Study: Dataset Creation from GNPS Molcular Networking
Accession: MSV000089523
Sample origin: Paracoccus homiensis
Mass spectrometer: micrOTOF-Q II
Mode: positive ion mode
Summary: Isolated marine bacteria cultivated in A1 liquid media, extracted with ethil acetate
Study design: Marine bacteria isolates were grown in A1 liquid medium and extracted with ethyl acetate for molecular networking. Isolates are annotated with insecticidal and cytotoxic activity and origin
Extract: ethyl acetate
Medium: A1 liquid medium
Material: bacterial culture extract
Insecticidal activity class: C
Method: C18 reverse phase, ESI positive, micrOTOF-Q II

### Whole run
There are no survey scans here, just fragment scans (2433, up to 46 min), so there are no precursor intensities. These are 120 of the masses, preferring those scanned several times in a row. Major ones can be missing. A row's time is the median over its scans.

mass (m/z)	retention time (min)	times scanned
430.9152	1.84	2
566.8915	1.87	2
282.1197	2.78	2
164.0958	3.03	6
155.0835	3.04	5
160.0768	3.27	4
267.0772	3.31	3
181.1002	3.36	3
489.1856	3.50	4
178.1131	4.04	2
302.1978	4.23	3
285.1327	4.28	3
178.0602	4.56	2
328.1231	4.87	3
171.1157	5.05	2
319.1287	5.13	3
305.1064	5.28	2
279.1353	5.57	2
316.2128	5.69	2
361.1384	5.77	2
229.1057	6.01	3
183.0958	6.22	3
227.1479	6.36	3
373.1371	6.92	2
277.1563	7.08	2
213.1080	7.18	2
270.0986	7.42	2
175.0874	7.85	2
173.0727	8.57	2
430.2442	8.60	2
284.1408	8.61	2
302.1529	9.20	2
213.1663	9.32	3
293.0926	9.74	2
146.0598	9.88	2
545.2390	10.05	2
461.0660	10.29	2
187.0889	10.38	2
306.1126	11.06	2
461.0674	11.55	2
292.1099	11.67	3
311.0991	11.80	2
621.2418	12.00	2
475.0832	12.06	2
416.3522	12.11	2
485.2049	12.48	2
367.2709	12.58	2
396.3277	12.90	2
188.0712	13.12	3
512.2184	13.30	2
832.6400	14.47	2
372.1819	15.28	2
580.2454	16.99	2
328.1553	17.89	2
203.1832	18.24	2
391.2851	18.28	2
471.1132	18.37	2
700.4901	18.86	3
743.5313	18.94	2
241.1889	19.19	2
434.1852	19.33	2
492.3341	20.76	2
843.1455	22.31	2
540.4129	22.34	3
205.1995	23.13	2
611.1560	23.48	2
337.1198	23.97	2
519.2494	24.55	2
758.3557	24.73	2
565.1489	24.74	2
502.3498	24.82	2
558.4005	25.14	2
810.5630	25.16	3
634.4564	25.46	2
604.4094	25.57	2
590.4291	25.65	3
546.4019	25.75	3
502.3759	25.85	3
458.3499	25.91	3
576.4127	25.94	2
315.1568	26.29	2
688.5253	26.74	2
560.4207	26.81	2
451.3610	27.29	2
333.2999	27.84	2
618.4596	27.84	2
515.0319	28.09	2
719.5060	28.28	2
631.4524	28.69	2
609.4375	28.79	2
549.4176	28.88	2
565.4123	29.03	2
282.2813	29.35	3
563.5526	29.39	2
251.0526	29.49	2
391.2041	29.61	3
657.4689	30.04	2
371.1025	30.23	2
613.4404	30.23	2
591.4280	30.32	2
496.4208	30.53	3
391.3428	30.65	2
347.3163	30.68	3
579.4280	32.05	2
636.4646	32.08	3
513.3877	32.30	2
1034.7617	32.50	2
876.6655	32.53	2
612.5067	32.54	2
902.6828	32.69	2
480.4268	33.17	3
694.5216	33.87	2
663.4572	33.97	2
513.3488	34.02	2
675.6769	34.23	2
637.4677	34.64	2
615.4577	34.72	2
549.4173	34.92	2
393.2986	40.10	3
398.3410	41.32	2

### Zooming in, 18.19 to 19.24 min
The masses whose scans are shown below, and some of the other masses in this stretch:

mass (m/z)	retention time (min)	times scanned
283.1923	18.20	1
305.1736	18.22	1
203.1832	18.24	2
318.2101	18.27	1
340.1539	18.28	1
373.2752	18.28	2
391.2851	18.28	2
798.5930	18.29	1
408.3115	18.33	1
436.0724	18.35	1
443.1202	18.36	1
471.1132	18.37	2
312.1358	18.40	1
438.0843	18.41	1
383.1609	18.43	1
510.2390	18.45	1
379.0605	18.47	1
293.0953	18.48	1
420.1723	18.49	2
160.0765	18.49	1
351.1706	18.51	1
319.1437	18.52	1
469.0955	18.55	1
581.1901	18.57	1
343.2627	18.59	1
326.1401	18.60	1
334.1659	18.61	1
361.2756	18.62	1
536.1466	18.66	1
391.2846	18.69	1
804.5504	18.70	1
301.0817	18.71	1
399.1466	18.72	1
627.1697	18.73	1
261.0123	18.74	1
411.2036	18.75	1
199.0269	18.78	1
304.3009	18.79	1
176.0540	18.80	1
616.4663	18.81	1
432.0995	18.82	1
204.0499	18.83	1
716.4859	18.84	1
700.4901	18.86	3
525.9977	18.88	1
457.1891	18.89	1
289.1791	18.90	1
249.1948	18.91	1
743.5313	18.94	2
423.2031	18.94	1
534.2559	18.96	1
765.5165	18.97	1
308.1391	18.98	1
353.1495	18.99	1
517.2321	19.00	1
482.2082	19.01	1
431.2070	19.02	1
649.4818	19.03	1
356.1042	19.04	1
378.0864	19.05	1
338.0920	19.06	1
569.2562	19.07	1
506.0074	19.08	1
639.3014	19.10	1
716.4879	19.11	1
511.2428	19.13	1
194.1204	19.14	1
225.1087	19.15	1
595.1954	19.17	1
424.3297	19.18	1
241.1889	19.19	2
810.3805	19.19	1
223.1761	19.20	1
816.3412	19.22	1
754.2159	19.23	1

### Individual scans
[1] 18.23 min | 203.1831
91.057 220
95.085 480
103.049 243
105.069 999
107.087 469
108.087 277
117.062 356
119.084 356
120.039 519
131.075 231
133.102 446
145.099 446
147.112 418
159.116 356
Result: Best ion formula, uncertain: C12H27S+. Much of the strong signal is not assigned to this ion.

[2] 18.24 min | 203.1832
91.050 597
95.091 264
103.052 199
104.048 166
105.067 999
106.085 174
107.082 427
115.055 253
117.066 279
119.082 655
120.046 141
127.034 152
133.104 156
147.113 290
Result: Best ion formula, uncertain: C12H27S+. Much of the strong signal is not assigned to this ion.

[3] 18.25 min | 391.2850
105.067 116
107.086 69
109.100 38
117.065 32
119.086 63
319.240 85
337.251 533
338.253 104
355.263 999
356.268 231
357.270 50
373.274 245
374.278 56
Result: Composition C24H39O4+; not identified further. Estimated probability 1.00. Likely class: Steroids and steroid derivatives.
Peak formulas, by exact mass:
- 107.086: C8H11+
- 319.240: C24H31+
- 337.251: C24H33O+
- 355.263: C24H35O2+
- 373.274: C24H37O3+

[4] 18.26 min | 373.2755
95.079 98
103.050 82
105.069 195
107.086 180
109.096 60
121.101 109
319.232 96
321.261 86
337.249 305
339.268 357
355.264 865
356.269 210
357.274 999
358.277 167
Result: Composition C24H37O3+; not identified further. This scan alone may not settle the call.

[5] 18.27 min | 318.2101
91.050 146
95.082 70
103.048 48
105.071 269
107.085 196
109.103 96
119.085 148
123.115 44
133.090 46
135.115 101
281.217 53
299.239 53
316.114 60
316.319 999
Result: Low-mass fragments fit 107.085 C8H11+.

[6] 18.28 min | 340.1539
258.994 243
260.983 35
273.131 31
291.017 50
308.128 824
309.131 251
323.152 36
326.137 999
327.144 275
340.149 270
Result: Best ion formula, uncertain: C20H22NO4+. Estimated probability 0.59.
Peak formulas, by exact mass:
- 308.128: C19H18NO3+
- 326.137: C19H20NO4+
- 340.149: C20H22NO4+ (precursor)

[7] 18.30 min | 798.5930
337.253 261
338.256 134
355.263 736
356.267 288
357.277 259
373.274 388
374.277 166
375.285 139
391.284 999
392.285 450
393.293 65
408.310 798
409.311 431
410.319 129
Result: Best ion formula, uncertain: C48H80NO8+. Another ion of the same compound would help confirm this. Estimated probability 0.82.
Peak formulas, by exact mass:
- 337.253: C24H33O+
- 355.263: C24H35O2+
- 357.277: C24H37O2+
- 391.284: C24H39O4+
- 408.310: C24H42NO4+
- 409.311: C21H45O7+

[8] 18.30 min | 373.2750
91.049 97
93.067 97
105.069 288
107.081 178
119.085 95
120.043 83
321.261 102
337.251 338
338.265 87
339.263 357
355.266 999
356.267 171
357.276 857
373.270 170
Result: Ion C24H37O3+, likely [M+H]+ of C24H36O3; structure open.

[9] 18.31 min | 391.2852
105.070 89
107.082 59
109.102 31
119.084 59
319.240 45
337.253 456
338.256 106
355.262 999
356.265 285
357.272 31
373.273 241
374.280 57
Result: Composition C24H39O4+; not identified further. Estimated probability 1.00.
Peak formulas, by exact mass:
- 105.070: C8H9+
- 119.084: C9H11+
- 319.240: C24H31+
- 337.253: C24H33O+
- 355.262: C24H35O2+
- 373.273: C24H37O3+

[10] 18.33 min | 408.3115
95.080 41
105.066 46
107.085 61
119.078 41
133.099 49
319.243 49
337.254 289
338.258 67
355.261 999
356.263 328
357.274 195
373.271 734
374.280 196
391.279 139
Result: Best ion formula, uncertain: C24H42NO4+. Another ion of the same compound would help confirm this. Estimated probability 0.87.
Peak formulas, by exact mass:
- 107.085: C8H11+
- 355.261: C24H35O2+
- 373.271: C24H37O3+
- 374.280: C24H38O3+•

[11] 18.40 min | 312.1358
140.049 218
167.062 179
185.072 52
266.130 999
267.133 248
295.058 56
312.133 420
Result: Best ion formula, uncertain: C17H18N3O3+. This spectrum alone may not be enough to confirm it.

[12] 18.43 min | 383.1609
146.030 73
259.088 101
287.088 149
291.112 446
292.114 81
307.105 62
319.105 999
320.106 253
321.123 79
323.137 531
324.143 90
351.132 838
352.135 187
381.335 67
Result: Ion C21H23N2O5+, likely [M+H]+ of C21H22N2O5; structure open. Estimated probability 0.91.
Chance of each structure for C21H22N2O5 [M+H]+:
- 0.07 COC(=O)C1=C(C)N=C(C)C(C(=O)OC)C1c1cc2cc(C)ccc2[nH]c1=O
- 0.05 COC(=O)C1=C(C)N=C(C)C(C(=O)OC)C1c1cc2ccc(C)cc2[nH]c1=O
- 0.88 other
Peak formulas, by exact mass:
- 291.112: C18H15N2O2+
- 307.105: C18H15N2O3+
- 319.105: C19H15N2O3+
- 321.123: C19H17N2O3+
- 323.137: C19H19N2O3+
- 351.132: C20H19N2O4+

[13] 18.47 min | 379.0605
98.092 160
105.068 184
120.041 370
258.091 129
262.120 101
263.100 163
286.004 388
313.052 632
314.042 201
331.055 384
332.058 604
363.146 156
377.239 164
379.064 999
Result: Mass differences fit CH4S to 331.055.

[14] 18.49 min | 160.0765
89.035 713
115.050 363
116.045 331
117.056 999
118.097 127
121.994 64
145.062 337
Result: Ion C10H10NO+, likely [M+H]+ of C10H9NO; structure open. Much of the strong signal is not assigned to this ion.

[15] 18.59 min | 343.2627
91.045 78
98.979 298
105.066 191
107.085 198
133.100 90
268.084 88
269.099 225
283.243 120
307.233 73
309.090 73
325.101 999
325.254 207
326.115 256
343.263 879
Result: Low-mass fragments fit 133.100 C10H13+, 107.085 C8H11+.

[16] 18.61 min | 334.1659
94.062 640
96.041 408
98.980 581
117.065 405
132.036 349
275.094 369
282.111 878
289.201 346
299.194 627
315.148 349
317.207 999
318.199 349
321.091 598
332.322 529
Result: Best ion formula, uncertain: C18H24NO5+. Much of the strong signal is not assigned to this ion.

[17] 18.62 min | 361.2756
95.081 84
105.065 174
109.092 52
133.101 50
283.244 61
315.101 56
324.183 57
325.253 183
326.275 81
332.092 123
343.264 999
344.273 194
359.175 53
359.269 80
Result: Ion C23H37O3+, likely [M+H]+ of C23H36O3; structure open. Estimated probability 0.81.
Peak formulas, by exact mass:
- 133.101: C10H13+
- 325.253: C23H33O+
- 343.264: C23H35O2+

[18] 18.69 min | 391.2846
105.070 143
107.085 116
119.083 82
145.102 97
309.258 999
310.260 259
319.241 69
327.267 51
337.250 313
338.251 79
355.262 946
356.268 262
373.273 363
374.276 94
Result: [M+H]+, C24H38O4, CC(CCC(=O)O)C1CCC2C3CCC4CC(O)CCC4(C)C3CC(=O)C12C, 12-Ketolithocholic acid [level 2].
Peak formulas, by exact mass:
- 309.258: C23H33+
- 319.241: C24H31+
- 327.267: C23H35O+
- 337.250: C24H33O+
- 355.262: C24H35O2+
- 373.273: C24H37O3+

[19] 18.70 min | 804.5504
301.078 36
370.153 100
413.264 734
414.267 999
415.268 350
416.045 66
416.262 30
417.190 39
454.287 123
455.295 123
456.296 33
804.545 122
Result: Best ion formula, uncertain: C48H76NaO8+. What was isolated is the M+1 isotope of that ion. Estimated probability 0.63.

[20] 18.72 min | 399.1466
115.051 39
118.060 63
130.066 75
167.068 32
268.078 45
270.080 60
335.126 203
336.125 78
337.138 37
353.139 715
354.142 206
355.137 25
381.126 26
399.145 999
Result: Mass differences fit CH2O2 to 353.139, CH2O2 + H2O to 335.126.

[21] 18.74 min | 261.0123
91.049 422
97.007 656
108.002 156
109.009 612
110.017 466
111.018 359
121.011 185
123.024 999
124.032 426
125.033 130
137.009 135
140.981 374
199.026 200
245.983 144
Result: Low-mass fragments fit 111.018 C4H3N2O2+.

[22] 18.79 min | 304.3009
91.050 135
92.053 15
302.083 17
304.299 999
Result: Composition C21H38N+; not identified further.

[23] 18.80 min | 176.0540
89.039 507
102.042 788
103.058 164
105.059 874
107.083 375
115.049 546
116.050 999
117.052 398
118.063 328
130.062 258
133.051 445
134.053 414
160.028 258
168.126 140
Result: Low-mass fragments fit 116.050 C8H6N+, 115.049 C4H7N2O2+.

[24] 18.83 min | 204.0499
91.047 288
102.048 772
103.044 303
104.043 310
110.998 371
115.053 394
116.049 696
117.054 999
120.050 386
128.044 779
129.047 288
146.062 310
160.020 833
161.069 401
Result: Low-mass fragments fit 117.054 C5H9O3+.

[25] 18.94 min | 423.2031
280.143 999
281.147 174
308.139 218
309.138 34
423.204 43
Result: Ion C23H27N4O4+, likely [M+H]+ of C23H26N4O4; structure open. Estimated probability 0.97. Likely class: Carboxylic acids and derivatives.
Chance of each structure for C23H26N4O4 [M+H]+:
- 0.18 CCC(C)C(NC(=O)c1cc2c(cn1)[nH]c1ccccc12)C(=O)N1CCCC1C(=O)O
- 0.15 CC(C)CC(NC(=O)c1cc2c(cn1)[nH]c1ccccc12)C(=O)N1CCCC1C(=O)O
- 0.67 other
Peak formulas, by exact mass:
- 280.143: C17H18N3O+
- 308.139: C18H18N3O2+
- 423.204: C23H27N4O4+ (precursor)

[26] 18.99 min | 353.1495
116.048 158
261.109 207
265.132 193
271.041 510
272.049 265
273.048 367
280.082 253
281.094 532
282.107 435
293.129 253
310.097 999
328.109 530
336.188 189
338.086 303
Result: Low-mass fragments fit 116.048 C8H6N+.

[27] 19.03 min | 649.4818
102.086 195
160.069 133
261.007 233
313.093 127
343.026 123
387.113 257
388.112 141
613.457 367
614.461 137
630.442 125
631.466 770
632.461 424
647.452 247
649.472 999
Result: Mass differences fit H2O to 631.466, 2 H2O to 613.457.

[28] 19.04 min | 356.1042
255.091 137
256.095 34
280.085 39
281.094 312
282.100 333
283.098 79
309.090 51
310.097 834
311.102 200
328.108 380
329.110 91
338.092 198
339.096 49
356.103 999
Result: Ion C21H14N3O3+, likely [M+H]+ of C21H13N3O3; structure open. Estimated probability 0.97.
Chance of each structure for C21H13N3O3 [M+H]+:
- 0.33 O=C(O)c1cc2c([nH]c3ccccc32)c(=O)c(-c2c[nH]c3ccccc23)n1
- 0.04 Pityriacitrin B, O=C(O)c1cc2c([nH]c3ccccc32)c(C(=O)c2c[nH]c3ccccc23)n1
- 0.63 other
Peak formulas, by exact mass:
- 255.091: C18H11N2+
- 280.085: C19H10N3+
- 282.100: C19H12N3+
- 310.097: C20H12N3O+
- 328.108: C20H14N3O2+
- 338.092: C21H12N3O2+
- 356.103: C21H14N3O3+ (precursor)

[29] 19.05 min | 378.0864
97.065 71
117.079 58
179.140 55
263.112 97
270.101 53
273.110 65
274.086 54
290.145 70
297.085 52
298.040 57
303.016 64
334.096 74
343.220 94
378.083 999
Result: Appears at about the same time as scan 28, and together they fit one molecule, C21H13N3O3, as [M+H]+ there and [M+Na]+ here. The ion is then C21H13N3NaO3+.

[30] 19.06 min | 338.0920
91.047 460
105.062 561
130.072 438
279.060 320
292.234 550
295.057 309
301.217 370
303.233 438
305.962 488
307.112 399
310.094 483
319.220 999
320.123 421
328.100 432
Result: Best ion formula, uncertain: C21H12N3O2+. Another ion of the same compound would help confirm this. Much of the strong signal is not assigned to this ion.

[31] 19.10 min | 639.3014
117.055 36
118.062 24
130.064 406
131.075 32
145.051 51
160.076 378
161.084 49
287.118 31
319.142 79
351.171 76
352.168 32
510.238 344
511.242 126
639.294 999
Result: Low-mass fragments fit 130.064 C9H8N+, 117.055 C5H9O3+. Often a marker: 130.064 (indole methylene); isomers are possible.

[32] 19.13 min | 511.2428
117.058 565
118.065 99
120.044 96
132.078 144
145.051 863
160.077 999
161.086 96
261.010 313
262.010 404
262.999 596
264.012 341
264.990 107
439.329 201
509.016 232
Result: Low-mass fragments fit 118.065 C8H8N+.

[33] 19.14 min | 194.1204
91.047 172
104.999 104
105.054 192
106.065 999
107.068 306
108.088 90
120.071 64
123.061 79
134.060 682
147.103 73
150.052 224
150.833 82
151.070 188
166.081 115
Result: No annotation.

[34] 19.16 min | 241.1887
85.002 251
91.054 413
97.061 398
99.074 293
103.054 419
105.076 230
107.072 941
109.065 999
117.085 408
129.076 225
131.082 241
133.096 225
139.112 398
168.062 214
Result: Low-mass fragments fit 133.096 C5H13N2O2+.

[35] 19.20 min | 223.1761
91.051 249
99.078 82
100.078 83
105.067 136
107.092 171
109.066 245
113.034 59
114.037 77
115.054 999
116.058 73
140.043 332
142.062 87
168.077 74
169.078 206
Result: No confident match or formula.

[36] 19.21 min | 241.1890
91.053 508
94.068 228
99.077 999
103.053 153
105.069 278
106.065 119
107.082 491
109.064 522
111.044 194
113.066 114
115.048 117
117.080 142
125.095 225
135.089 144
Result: No annotation.

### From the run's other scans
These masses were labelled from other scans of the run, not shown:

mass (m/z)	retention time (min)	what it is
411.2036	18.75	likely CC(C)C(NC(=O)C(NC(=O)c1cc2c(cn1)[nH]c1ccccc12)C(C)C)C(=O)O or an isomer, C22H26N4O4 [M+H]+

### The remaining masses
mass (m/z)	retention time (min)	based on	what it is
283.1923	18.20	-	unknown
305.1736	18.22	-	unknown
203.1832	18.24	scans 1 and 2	tentatively C12H27S+ (the spectrum may be mixed)
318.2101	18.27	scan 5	unknown
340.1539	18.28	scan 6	tentatively C20H22NO4+
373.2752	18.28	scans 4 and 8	probably C24H36O3 [M+H]+
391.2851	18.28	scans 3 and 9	C24H39O4+
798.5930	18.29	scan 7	tentatively C48H80NO8+
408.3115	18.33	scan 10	tentatively C24H42NO4+
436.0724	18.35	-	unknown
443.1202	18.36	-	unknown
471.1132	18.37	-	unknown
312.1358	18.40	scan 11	tentatively C17H18N3O3+
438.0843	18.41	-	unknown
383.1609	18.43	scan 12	probably C21H22N2O5 [M+H]+
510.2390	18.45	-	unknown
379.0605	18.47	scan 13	unknown
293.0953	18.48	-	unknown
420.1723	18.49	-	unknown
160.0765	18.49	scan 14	probably C10H9NO [M+H]+ (the spectrum may be mixed)
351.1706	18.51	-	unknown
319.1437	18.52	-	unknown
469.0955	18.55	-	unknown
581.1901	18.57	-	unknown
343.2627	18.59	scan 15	unknown
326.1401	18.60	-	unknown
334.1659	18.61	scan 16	tentatively C18H24NO5+ (the spectrum may be mixed)
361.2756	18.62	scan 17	probably C23H36O3 [M+H]+
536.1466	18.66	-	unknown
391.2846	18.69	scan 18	putatively 12-Ketolithocholic acid, C24H38O4 [M+H]+
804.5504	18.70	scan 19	perhaps an isotope peak of C48H76NaO8+
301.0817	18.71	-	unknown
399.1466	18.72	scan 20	unknown
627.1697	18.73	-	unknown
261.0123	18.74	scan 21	unknown
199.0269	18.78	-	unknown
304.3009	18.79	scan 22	probably C21H38N+
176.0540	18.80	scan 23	unknown
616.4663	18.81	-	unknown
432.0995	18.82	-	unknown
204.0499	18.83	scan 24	unknown
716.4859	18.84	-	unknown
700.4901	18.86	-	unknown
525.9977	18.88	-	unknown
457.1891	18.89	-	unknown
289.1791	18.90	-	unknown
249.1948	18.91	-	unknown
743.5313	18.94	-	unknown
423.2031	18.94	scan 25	probably C23H26N4O4 [M+H]+
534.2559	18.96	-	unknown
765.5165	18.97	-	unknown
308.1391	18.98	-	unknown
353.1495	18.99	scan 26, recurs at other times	unknown (perhaps background, or a peak's tail)
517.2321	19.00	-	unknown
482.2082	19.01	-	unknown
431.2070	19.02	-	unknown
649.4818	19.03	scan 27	unknown
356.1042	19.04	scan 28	probably C21H13N3O3 [M+H]+
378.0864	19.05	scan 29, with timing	probably [M+Na]+ of the molecule that gives 356.1042 (C21H13N3O3)
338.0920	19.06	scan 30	tentatively C21H12N3O2+ (the spectrum may be mixed)
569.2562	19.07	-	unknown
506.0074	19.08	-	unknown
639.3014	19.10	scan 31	unknown
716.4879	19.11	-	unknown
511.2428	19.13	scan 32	unknown
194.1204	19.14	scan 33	unknown
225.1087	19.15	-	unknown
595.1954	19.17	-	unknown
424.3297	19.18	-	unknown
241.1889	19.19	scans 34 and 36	unknown
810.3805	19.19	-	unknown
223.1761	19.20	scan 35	unknown
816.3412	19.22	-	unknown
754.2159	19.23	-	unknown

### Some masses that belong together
- At 19.04 min, 2 masses probably come from one molecule, C21H13N3O3: 356.1042 [M+H]+ and 378.0864 [M+Na]+.